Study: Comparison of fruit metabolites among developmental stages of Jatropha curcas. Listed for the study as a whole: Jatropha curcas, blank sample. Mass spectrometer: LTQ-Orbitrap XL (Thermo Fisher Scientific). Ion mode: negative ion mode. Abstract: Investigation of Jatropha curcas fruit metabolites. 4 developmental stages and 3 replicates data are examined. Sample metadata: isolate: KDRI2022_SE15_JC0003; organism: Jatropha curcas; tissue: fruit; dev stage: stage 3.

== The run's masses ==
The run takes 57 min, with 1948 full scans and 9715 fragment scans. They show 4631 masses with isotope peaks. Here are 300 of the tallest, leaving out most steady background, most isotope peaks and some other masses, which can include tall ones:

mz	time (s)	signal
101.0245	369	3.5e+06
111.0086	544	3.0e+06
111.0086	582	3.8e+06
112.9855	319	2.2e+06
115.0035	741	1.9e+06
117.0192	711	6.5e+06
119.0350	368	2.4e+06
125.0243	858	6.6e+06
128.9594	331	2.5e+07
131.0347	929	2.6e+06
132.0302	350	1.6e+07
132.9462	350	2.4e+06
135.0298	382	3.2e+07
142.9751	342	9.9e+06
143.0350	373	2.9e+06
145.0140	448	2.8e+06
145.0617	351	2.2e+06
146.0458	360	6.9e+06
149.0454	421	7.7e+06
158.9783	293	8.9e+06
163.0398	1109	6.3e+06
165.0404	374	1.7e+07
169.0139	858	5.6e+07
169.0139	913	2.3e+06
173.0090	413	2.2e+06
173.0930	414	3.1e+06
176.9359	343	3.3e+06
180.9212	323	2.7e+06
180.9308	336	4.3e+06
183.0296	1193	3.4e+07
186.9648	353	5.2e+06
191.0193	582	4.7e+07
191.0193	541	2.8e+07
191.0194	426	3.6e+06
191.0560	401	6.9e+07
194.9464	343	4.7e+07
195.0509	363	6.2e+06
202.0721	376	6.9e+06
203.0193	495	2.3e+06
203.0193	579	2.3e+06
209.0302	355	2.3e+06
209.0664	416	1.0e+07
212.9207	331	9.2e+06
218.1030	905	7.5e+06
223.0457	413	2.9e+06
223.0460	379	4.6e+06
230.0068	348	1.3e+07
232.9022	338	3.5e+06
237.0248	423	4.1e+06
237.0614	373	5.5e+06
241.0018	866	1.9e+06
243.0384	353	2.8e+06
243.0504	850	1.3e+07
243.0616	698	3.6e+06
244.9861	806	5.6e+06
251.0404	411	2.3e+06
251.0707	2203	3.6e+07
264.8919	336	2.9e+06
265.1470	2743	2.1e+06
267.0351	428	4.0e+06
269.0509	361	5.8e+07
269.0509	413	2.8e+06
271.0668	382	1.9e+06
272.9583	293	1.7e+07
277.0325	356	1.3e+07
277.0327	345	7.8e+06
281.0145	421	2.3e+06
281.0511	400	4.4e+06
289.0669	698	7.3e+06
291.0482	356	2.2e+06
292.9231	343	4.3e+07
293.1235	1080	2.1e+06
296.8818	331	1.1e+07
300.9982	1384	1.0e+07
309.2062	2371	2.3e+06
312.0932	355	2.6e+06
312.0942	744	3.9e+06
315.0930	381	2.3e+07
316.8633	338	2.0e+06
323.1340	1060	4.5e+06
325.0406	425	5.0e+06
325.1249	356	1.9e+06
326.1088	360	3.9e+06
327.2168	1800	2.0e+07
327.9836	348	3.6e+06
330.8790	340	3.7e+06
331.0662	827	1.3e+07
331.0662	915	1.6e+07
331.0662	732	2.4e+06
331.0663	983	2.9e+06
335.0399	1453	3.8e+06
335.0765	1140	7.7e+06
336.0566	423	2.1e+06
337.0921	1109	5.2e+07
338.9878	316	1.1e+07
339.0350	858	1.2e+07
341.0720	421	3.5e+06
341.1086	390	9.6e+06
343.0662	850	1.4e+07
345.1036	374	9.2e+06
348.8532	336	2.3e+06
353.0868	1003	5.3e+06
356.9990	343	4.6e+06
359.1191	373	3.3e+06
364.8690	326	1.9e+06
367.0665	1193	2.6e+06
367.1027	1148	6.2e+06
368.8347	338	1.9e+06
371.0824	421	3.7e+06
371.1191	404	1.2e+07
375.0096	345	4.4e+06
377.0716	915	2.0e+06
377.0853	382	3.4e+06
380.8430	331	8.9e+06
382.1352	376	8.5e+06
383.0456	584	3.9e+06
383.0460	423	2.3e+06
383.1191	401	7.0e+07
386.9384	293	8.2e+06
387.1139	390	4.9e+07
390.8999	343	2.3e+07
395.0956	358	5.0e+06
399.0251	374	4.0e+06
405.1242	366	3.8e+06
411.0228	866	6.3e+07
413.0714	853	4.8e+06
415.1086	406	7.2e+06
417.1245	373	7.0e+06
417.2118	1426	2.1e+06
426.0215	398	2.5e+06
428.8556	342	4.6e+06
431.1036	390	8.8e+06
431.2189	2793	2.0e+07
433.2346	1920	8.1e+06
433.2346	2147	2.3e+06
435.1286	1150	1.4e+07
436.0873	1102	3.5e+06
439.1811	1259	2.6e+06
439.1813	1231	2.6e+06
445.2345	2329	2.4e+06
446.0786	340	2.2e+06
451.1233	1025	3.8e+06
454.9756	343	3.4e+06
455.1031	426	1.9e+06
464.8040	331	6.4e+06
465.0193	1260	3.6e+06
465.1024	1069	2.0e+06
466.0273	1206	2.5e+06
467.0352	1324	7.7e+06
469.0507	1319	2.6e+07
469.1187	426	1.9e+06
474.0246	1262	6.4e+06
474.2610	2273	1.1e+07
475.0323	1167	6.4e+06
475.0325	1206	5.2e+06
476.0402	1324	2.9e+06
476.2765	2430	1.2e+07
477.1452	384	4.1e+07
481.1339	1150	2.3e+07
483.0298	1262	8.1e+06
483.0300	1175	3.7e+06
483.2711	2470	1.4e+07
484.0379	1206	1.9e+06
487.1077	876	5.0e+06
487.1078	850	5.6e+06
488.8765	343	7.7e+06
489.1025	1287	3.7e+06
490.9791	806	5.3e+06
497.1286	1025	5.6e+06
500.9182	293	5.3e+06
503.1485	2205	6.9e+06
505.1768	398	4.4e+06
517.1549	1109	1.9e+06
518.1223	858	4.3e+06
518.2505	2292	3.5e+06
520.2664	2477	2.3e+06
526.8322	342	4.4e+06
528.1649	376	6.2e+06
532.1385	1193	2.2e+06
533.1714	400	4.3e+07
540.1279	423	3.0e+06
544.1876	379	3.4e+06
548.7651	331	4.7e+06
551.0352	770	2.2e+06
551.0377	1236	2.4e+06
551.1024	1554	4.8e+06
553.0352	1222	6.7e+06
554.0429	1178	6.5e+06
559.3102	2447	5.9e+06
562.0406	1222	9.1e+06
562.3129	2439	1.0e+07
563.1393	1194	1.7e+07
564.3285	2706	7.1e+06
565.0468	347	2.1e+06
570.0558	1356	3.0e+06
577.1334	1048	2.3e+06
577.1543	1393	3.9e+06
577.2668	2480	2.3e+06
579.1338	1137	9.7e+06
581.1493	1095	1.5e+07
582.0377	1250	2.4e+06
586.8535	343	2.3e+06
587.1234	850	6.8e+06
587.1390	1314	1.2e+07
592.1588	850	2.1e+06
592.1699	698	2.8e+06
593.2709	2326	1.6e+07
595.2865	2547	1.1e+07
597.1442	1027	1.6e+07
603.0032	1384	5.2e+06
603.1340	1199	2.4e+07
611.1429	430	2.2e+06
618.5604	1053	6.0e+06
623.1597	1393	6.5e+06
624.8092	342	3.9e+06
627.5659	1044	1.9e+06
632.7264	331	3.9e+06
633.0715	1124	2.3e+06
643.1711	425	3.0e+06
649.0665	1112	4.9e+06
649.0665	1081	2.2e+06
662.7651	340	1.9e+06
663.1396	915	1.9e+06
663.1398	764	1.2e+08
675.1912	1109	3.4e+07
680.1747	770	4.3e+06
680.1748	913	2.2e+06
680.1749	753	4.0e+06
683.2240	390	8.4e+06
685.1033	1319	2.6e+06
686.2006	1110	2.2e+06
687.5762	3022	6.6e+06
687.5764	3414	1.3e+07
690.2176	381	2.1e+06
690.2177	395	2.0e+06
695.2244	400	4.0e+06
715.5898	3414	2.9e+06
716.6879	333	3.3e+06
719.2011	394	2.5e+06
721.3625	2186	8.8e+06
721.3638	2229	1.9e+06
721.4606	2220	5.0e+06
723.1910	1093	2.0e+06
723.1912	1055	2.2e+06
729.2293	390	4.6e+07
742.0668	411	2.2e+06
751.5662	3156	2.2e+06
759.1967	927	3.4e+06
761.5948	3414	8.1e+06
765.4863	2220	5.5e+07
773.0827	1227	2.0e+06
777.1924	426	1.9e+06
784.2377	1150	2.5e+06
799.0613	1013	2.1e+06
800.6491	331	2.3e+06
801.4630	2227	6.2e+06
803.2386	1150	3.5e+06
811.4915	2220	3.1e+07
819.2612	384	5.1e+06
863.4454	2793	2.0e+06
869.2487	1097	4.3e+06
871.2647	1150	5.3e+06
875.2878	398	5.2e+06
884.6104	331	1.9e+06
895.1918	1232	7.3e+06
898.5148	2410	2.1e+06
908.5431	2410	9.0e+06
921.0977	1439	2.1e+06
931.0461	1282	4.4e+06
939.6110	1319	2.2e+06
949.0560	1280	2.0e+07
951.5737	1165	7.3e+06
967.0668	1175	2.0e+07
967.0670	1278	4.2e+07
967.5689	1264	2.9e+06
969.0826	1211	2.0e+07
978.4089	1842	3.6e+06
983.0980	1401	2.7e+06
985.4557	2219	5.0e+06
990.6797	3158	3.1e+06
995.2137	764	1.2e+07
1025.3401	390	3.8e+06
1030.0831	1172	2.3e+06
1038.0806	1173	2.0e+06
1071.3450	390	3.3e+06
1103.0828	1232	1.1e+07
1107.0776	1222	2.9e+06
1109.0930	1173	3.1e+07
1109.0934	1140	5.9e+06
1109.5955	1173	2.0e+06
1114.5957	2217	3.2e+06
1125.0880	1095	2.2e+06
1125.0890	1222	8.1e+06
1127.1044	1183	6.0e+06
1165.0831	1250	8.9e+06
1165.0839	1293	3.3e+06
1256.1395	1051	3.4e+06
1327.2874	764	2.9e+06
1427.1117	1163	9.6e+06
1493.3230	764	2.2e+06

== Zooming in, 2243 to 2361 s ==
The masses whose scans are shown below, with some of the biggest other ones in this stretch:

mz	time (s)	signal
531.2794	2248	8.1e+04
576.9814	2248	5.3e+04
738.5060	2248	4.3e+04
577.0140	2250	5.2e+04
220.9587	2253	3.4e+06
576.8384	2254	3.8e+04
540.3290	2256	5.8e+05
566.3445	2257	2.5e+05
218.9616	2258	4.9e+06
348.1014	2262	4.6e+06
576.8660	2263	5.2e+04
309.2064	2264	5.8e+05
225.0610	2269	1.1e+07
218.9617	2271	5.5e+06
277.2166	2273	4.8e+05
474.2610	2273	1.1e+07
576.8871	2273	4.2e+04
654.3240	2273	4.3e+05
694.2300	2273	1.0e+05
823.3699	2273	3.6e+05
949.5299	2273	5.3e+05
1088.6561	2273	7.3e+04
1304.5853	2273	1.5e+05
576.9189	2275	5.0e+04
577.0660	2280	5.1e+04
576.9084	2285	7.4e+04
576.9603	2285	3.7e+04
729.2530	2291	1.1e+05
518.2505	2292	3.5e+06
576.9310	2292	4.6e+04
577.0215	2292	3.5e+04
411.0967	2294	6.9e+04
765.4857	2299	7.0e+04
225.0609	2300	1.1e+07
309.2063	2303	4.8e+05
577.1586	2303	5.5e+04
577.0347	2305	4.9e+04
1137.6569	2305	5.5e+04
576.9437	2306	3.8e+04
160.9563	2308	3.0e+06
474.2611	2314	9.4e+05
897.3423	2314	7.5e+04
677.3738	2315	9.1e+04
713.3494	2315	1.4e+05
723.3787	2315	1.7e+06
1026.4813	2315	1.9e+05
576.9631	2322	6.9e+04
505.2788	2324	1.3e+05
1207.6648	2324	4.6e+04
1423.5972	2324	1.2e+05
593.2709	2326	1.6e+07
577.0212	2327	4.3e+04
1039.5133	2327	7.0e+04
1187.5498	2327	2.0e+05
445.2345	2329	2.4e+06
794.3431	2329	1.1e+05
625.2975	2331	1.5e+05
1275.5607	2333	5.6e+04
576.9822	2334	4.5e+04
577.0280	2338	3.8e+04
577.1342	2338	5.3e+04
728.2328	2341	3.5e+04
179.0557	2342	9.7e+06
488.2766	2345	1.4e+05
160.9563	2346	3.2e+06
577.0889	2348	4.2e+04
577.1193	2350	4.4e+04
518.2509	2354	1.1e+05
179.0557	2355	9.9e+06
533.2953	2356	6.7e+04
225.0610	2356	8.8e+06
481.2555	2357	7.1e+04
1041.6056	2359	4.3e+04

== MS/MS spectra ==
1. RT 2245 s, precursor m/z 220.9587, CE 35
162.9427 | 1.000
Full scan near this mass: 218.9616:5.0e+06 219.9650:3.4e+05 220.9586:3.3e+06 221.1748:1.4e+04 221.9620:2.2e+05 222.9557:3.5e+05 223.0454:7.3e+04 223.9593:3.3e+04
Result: Tentative composition C8H5Cl2O3-. What was isolated is the M+2 isotope of that ion.

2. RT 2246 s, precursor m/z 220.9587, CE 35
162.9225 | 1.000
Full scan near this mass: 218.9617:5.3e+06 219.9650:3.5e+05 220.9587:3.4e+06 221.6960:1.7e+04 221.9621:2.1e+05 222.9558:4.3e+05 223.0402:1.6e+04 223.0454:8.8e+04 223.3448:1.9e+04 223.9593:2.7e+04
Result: Tentative composition C8H5Cl2O3-. What was isolated is the M+2 isotope of that ion.

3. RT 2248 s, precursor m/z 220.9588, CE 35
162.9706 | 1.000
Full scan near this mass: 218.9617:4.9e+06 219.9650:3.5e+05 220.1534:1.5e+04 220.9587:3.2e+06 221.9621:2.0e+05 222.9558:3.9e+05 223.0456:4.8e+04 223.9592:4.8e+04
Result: Tentative composition C8H5Cl2O3-. What was isolated is the M+2 isotope of that ion.

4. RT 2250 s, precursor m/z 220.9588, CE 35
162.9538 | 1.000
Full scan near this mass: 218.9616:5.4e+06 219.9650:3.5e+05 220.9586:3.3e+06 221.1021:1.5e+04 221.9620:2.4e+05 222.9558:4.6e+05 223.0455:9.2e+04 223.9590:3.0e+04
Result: The ion is C8H5Cl2O3-. What was isolated is the M+2 isotope of that ion.

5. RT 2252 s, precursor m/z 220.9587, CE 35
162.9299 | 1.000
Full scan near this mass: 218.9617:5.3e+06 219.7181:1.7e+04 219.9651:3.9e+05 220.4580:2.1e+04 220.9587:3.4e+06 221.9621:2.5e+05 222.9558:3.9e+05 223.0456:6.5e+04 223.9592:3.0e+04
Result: The ion is C8H5Cl2O3-. What was isolated is the M+2 isotope of that ion.

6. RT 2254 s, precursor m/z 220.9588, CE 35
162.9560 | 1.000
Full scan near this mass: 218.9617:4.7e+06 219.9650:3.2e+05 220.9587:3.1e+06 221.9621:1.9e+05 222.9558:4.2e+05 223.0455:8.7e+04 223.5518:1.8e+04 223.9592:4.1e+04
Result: The ion is C8H5Cl2O3-. What was isolated is the M+2 isotope of that ion.

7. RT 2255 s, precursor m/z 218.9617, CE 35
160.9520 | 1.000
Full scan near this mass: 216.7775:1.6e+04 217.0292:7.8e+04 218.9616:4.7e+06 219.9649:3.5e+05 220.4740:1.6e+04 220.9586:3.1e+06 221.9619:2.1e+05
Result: Tentative composition C8H5Cl2O3-. Some main peaks are unassigned, so the spectrum may be mixed.

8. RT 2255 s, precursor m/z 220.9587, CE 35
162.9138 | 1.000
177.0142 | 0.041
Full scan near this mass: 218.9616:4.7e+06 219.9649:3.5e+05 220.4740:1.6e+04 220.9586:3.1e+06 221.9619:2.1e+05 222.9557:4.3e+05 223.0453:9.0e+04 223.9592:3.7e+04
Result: The ion is C8H5Cl2O3-. What was isolated is the M+2 isotope of that ion.

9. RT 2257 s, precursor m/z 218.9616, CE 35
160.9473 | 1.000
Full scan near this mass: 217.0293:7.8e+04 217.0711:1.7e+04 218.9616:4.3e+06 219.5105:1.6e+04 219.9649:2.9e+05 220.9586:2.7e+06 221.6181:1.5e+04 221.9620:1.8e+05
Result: Tentative composition C8H5Cl2O3-. Some main peaks are unassigned, so the spectrum may be mixed.

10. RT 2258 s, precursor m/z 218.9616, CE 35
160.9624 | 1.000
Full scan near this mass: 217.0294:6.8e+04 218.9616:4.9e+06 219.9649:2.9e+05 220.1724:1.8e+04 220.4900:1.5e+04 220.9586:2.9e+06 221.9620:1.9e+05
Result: The ion is C8H5Cl2O3-. This scan alone may not settle the call. Some main peaks are unassigned, so the spectrum may be mixed.

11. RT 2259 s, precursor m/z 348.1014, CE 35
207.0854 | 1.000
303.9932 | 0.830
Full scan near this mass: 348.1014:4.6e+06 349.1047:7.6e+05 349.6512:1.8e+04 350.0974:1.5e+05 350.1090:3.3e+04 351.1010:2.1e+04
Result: Tentatively Ampicillin, CC1(C)SC2C(NC(=O)C(N)c3ccccc3)C(=O)N2C1C(=O)O or a related isomer (C16H19N3O4S, [M-H]-). This scan alone may not settle the call.
Peak assignments:
207.0854 C12H15OS-

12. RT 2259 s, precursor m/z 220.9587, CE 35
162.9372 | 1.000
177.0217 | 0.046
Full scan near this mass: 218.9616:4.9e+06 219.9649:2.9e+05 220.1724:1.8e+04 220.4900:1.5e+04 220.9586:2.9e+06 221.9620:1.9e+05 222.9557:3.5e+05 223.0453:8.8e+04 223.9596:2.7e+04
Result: Tentatively 2,4-Dichlorophenoxyacetic acid, O=C(O)COc1ccc(Cl)cc1Cl (C8H6Cl2O3, [M-H]-). What was isolated is the M+2 isotope of that ion.

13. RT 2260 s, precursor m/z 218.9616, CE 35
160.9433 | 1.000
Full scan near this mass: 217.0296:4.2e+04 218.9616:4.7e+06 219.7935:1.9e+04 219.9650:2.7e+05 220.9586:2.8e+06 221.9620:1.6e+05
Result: Tentative composition C8H5Cl2O3-. This scan alone may not settle the call. Some main peaks are unassigned, so the spectrum may be mixed.

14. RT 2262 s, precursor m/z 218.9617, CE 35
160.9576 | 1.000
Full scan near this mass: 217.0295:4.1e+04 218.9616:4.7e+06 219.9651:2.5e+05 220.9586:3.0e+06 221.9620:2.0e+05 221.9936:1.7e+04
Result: Tentatively 2,4-Dichlorophenoxyacetic acid, O=C(O)COc1ccc(Cl)cc1Cl or a related isomer (C8H6Cl2O3, [M-H]-).
Chance of each structure for C8H6Cl2O3 [M-H]-:
2,4-Dichlorophenoxyacetic acid, O=C(O)COc1ccc(Cl)cc1Cl (0.28)
not listed (0.72)
Peak assignments:
160.9576 C6H3Cl2O- (loss of C2H2O2)

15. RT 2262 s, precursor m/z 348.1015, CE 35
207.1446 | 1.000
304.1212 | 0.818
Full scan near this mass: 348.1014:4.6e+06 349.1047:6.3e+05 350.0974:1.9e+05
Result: Tentative composition C16H18N3O4S-. This scan alone may not settle the call. Some main peaks are unassigned, so the spectrum may be mixed.

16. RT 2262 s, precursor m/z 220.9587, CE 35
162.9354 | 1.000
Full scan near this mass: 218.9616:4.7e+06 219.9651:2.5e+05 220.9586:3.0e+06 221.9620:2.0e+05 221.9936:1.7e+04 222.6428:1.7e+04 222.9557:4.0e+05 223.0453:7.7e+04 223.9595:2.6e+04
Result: Tentatively 2,4-Dichlorophenoxyacetic acid, O=C(O)COc1ccc(Cl)cc1Cl (C8H6Cl2O3, [M-H]-). What was isolated is the M+2 isotope of that ion.

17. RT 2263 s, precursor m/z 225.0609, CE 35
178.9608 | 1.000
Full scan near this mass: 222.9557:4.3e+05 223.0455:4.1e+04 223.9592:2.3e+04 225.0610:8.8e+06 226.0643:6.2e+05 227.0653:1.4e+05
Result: Tentative composition C7H13O8-. Some main peaks are unassigned, so the spectrum may be mixed.

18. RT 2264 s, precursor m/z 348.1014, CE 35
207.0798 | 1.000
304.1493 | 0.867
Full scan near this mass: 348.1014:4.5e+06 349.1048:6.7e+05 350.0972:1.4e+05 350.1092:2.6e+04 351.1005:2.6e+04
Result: Tentative composition C16H18N3O4S-. This scan alone may not settle the call.

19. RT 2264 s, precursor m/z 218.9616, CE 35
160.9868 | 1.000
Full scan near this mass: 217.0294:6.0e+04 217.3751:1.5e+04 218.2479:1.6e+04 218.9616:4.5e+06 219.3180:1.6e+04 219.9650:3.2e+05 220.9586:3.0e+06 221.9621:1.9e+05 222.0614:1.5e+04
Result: Tentative composition C8H5Cl2O3-. Some main peaks are unassigned, so the spectrum may be mixed.

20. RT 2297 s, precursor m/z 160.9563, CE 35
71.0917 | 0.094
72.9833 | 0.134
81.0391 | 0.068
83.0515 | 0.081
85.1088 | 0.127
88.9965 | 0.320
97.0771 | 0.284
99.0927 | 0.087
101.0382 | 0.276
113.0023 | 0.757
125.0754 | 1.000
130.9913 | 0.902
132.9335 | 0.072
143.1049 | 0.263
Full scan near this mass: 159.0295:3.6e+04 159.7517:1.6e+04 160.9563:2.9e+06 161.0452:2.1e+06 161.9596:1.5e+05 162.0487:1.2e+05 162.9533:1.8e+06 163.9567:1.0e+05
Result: Tentative composition C6H3Cl2O-. This scan alone may not settle the call. Some main peaks are unassigned, so the spectrum may be mixed.

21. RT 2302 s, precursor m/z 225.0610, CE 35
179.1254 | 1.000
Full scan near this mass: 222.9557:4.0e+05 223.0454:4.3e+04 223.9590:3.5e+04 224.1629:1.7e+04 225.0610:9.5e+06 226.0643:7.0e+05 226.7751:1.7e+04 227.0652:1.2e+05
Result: Tentative composition C7H13O8-. This scan alone may not settle the call. Some main peaks are unassigned, so the spectrum may be mixed.

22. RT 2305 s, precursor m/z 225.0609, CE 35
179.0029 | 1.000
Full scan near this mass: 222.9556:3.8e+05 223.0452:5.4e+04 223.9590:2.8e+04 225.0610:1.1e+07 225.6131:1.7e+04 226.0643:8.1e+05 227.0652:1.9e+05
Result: Tentative composition C7H13O8-. This scan alone may not settle the call. Some main peaks are unassigned, so the spectrum may be mixed.

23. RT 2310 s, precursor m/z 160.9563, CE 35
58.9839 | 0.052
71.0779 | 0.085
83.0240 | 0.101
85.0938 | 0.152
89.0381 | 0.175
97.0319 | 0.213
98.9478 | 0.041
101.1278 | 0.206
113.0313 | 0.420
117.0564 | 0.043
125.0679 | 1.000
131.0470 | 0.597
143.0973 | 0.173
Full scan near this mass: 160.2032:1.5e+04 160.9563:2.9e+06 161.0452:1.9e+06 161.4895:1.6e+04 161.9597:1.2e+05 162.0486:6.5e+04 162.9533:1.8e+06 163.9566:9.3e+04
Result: Tentative composition C6H3Cl2O-. This scan alone may not settle the call. Some main peaks are unassigned, so the spectrum may be mixed.

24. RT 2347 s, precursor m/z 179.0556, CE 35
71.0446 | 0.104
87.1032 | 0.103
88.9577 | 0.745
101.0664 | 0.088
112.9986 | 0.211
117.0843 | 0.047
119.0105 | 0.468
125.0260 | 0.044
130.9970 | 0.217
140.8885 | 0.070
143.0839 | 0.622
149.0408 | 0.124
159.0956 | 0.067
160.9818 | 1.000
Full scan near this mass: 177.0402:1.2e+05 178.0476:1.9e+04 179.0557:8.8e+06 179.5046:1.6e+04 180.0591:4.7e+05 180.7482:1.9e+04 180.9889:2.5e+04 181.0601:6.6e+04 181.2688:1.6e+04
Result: Tentative composition C6H11O6-. This scan alone may not settle the call. Some main peaks are unassigned, so the spectrum may be mixed.

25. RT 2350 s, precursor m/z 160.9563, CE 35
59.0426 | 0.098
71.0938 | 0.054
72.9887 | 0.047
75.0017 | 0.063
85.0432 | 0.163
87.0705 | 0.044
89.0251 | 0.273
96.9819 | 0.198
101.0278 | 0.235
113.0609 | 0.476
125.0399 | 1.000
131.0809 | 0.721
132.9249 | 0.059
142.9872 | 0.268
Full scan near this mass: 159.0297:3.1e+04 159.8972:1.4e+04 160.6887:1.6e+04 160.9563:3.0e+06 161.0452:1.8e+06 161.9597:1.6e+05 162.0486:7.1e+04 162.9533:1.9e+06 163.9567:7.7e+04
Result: Tentative composition C6H3Cl2O-. May be an in-source fragment. Some main peaks are unassigned, so the spectrum may be mixed.

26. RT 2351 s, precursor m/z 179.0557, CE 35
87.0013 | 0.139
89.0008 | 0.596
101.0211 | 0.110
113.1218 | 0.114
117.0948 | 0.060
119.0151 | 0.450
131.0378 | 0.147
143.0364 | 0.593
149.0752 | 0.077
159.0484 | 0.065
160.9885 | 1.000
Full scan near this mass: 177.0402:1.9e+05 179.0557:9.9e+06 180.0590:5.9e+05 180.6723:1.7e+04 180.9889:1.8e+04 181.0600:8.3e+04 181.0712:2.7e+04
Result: Tentative composition C6H11O6-. This scan alone may not settle the call. Some main peaks are unassigned, so the spectrum may be mixed.

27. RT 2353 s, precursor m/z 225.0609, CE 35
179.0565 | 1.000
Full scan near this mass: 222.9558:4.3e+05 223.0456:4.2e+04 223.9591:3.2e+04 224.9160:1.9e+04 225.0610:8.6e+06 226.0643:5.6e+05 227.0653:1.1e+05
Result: Tentative composition C7H13O8-.
Peak assignments:
179.0565 C6H11O6- (loss of CH2O2)

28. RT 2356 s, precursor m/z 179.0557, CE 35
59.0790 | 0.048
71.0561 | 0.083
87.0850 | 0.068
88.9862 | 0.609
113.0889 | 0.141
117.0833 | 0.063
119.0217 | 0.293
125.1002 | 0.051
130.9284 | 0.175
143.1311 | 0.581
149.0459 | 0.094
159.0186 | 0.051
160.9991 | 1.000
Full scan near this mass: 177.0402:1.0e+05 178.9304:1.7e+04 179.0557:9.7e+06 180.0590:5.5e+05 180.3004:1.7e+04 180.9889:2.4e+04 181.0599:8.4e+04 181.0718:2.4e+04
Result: Tentative composition C6H11O6-. This scan alone may not settle the call. Some main peaks are unassigned, so the spectrum may be mixed.

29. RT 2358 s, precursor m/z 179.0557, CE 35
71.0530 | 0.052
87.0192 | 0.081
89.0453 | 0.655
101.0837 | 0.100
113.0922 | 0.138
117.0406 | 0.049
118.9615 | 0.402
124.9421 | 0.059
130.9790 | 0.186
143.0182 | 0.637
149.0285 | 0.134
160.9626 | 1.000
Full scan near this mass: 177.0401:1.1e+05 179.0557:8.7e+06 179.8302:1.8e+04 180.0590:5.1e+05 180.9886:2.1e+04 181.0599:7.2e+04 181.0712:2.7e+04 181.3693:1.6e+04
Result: Tentative composition C6H11O6-. This scan alone may not settle the call. Some main peaks are unassigned, so the spectrum may be mixed.

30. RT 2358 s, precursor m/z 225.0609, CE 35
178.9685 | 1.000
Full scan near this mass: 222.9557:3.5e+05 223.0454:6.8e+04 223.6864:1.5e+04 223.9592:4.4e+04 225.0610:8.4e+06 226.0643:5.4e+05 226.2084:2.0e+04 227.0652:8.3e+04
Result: Tentative composition C7H13O8-. This scan alone may not settle the call. Some main peaks are unassigned, so the spectrum may be mixed.

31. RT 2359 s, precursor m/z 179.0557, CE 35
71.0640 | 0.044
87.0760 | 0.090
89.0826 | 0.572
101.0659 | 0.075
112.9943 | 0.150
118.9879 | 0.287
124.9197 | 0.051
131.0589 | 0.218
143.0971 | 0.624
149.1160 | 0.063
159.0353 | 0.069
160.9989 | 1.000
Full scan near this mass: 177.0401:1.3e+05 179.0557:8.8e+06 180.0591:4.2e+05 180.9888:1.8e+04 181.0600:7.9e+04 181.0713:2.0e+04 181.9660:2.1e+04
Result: Tentative composition C6H11O6-. This scan alone may not settle the call. Some main peaks are unassigned, so the spectrum may be mixed.

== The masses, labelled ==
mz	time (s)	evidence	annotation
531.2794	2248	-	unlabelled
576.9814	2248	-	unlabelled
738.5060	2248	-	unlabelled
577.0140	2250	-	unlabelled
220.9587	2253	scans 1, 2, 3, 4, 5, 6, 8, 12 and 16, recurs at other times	perhaps an isotope peak of C8H5Cl2O3- (perhaps background, or a peak's tail)
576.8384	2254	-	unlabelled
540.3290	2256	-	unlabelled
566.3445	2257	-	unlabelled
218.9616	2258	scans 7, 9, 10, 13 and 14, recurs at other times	tentatively 2,4-Dichlorophenoxyacetic acid or an isomer, C8H6Cl2O3 [M-H]- (perhaps background, or a peak's tail)
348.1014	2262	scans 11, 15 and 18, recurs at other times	tentatively Ampicillin or an isomer, C16H19N3O4S [M-H]- (perhaps background, or a peak's tail)
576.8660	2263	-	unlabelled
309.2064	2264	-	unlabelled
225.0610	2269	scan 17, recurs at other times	tentatively C7H13O8- (the spectrum may be mixed) (perhaps background, or a peak's tail)
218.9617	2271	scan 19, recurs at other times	tentatively C8H5Cl2O3- (the spectrum may be mixed) (perhaps background, or a peak's tail)
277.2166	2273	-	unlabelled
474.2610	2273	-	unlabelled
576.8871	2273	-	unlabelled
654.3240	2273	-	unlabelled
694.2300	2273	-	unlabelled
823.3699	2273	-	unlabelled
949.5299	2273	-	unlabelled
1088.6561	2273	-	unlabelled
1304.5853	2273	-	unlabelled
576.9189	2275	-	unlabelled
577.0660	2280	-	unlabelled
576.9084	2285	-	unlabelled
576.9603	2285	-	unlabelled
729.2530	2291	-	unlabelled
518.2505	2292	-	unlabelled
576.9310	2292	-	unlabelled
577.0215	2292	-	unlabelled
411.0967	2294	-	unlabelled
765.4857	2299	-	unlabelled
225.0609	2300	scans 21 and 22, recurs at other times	tentatively C7H13O8- (the spectrum may be mixed) (perhaps background, or a peak's tail)
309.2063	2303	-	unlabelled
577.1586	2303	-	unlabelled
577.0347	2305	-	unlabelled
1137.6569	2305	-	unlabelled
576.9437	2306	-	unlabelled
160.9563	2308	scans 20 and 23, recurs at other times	tentatively C6H3Cl2O- (the spectrum may be mixed) (perhaps background, or a peak's tail)
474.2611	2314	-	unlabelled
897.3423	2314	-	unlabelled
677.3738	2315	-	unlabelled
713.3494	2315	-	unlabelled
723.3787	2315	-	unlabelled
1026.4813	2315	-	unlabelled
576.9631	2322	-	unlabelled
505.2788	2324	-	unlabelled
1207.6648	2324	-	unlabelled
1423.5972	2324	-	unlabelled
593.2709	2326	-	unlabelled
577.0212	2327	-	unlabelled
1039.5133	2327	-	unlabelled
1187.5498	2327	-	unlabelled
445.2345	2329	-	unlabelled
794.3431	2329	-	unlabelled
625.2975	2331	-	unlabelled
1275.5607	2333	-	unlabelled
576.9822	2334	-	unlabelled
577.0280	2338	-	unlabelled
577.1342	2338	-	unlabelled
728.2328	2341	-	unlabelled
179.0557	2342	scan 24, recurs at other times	tentatively C6H11O6- (the spectrum may be mixed) (perhaps background, or a peak's tail)
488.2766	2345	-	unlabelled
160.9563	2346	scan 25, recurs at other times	tentatively C6H3Cl2O- (the spectrum may be mixed) (perhaps background, or a peak's tail)
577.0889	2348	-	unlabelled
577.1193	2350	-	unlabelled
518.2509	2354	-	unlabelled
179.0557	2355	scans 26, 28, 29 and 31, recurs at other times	tentatively C6H11O6- (the spectrum may be mixed) (perhaps background, or a peak's tail)
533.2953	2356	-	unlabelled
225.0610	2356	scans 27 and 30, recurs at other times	tentatively C7H13O8- (perhaps background, or a peak's tail)
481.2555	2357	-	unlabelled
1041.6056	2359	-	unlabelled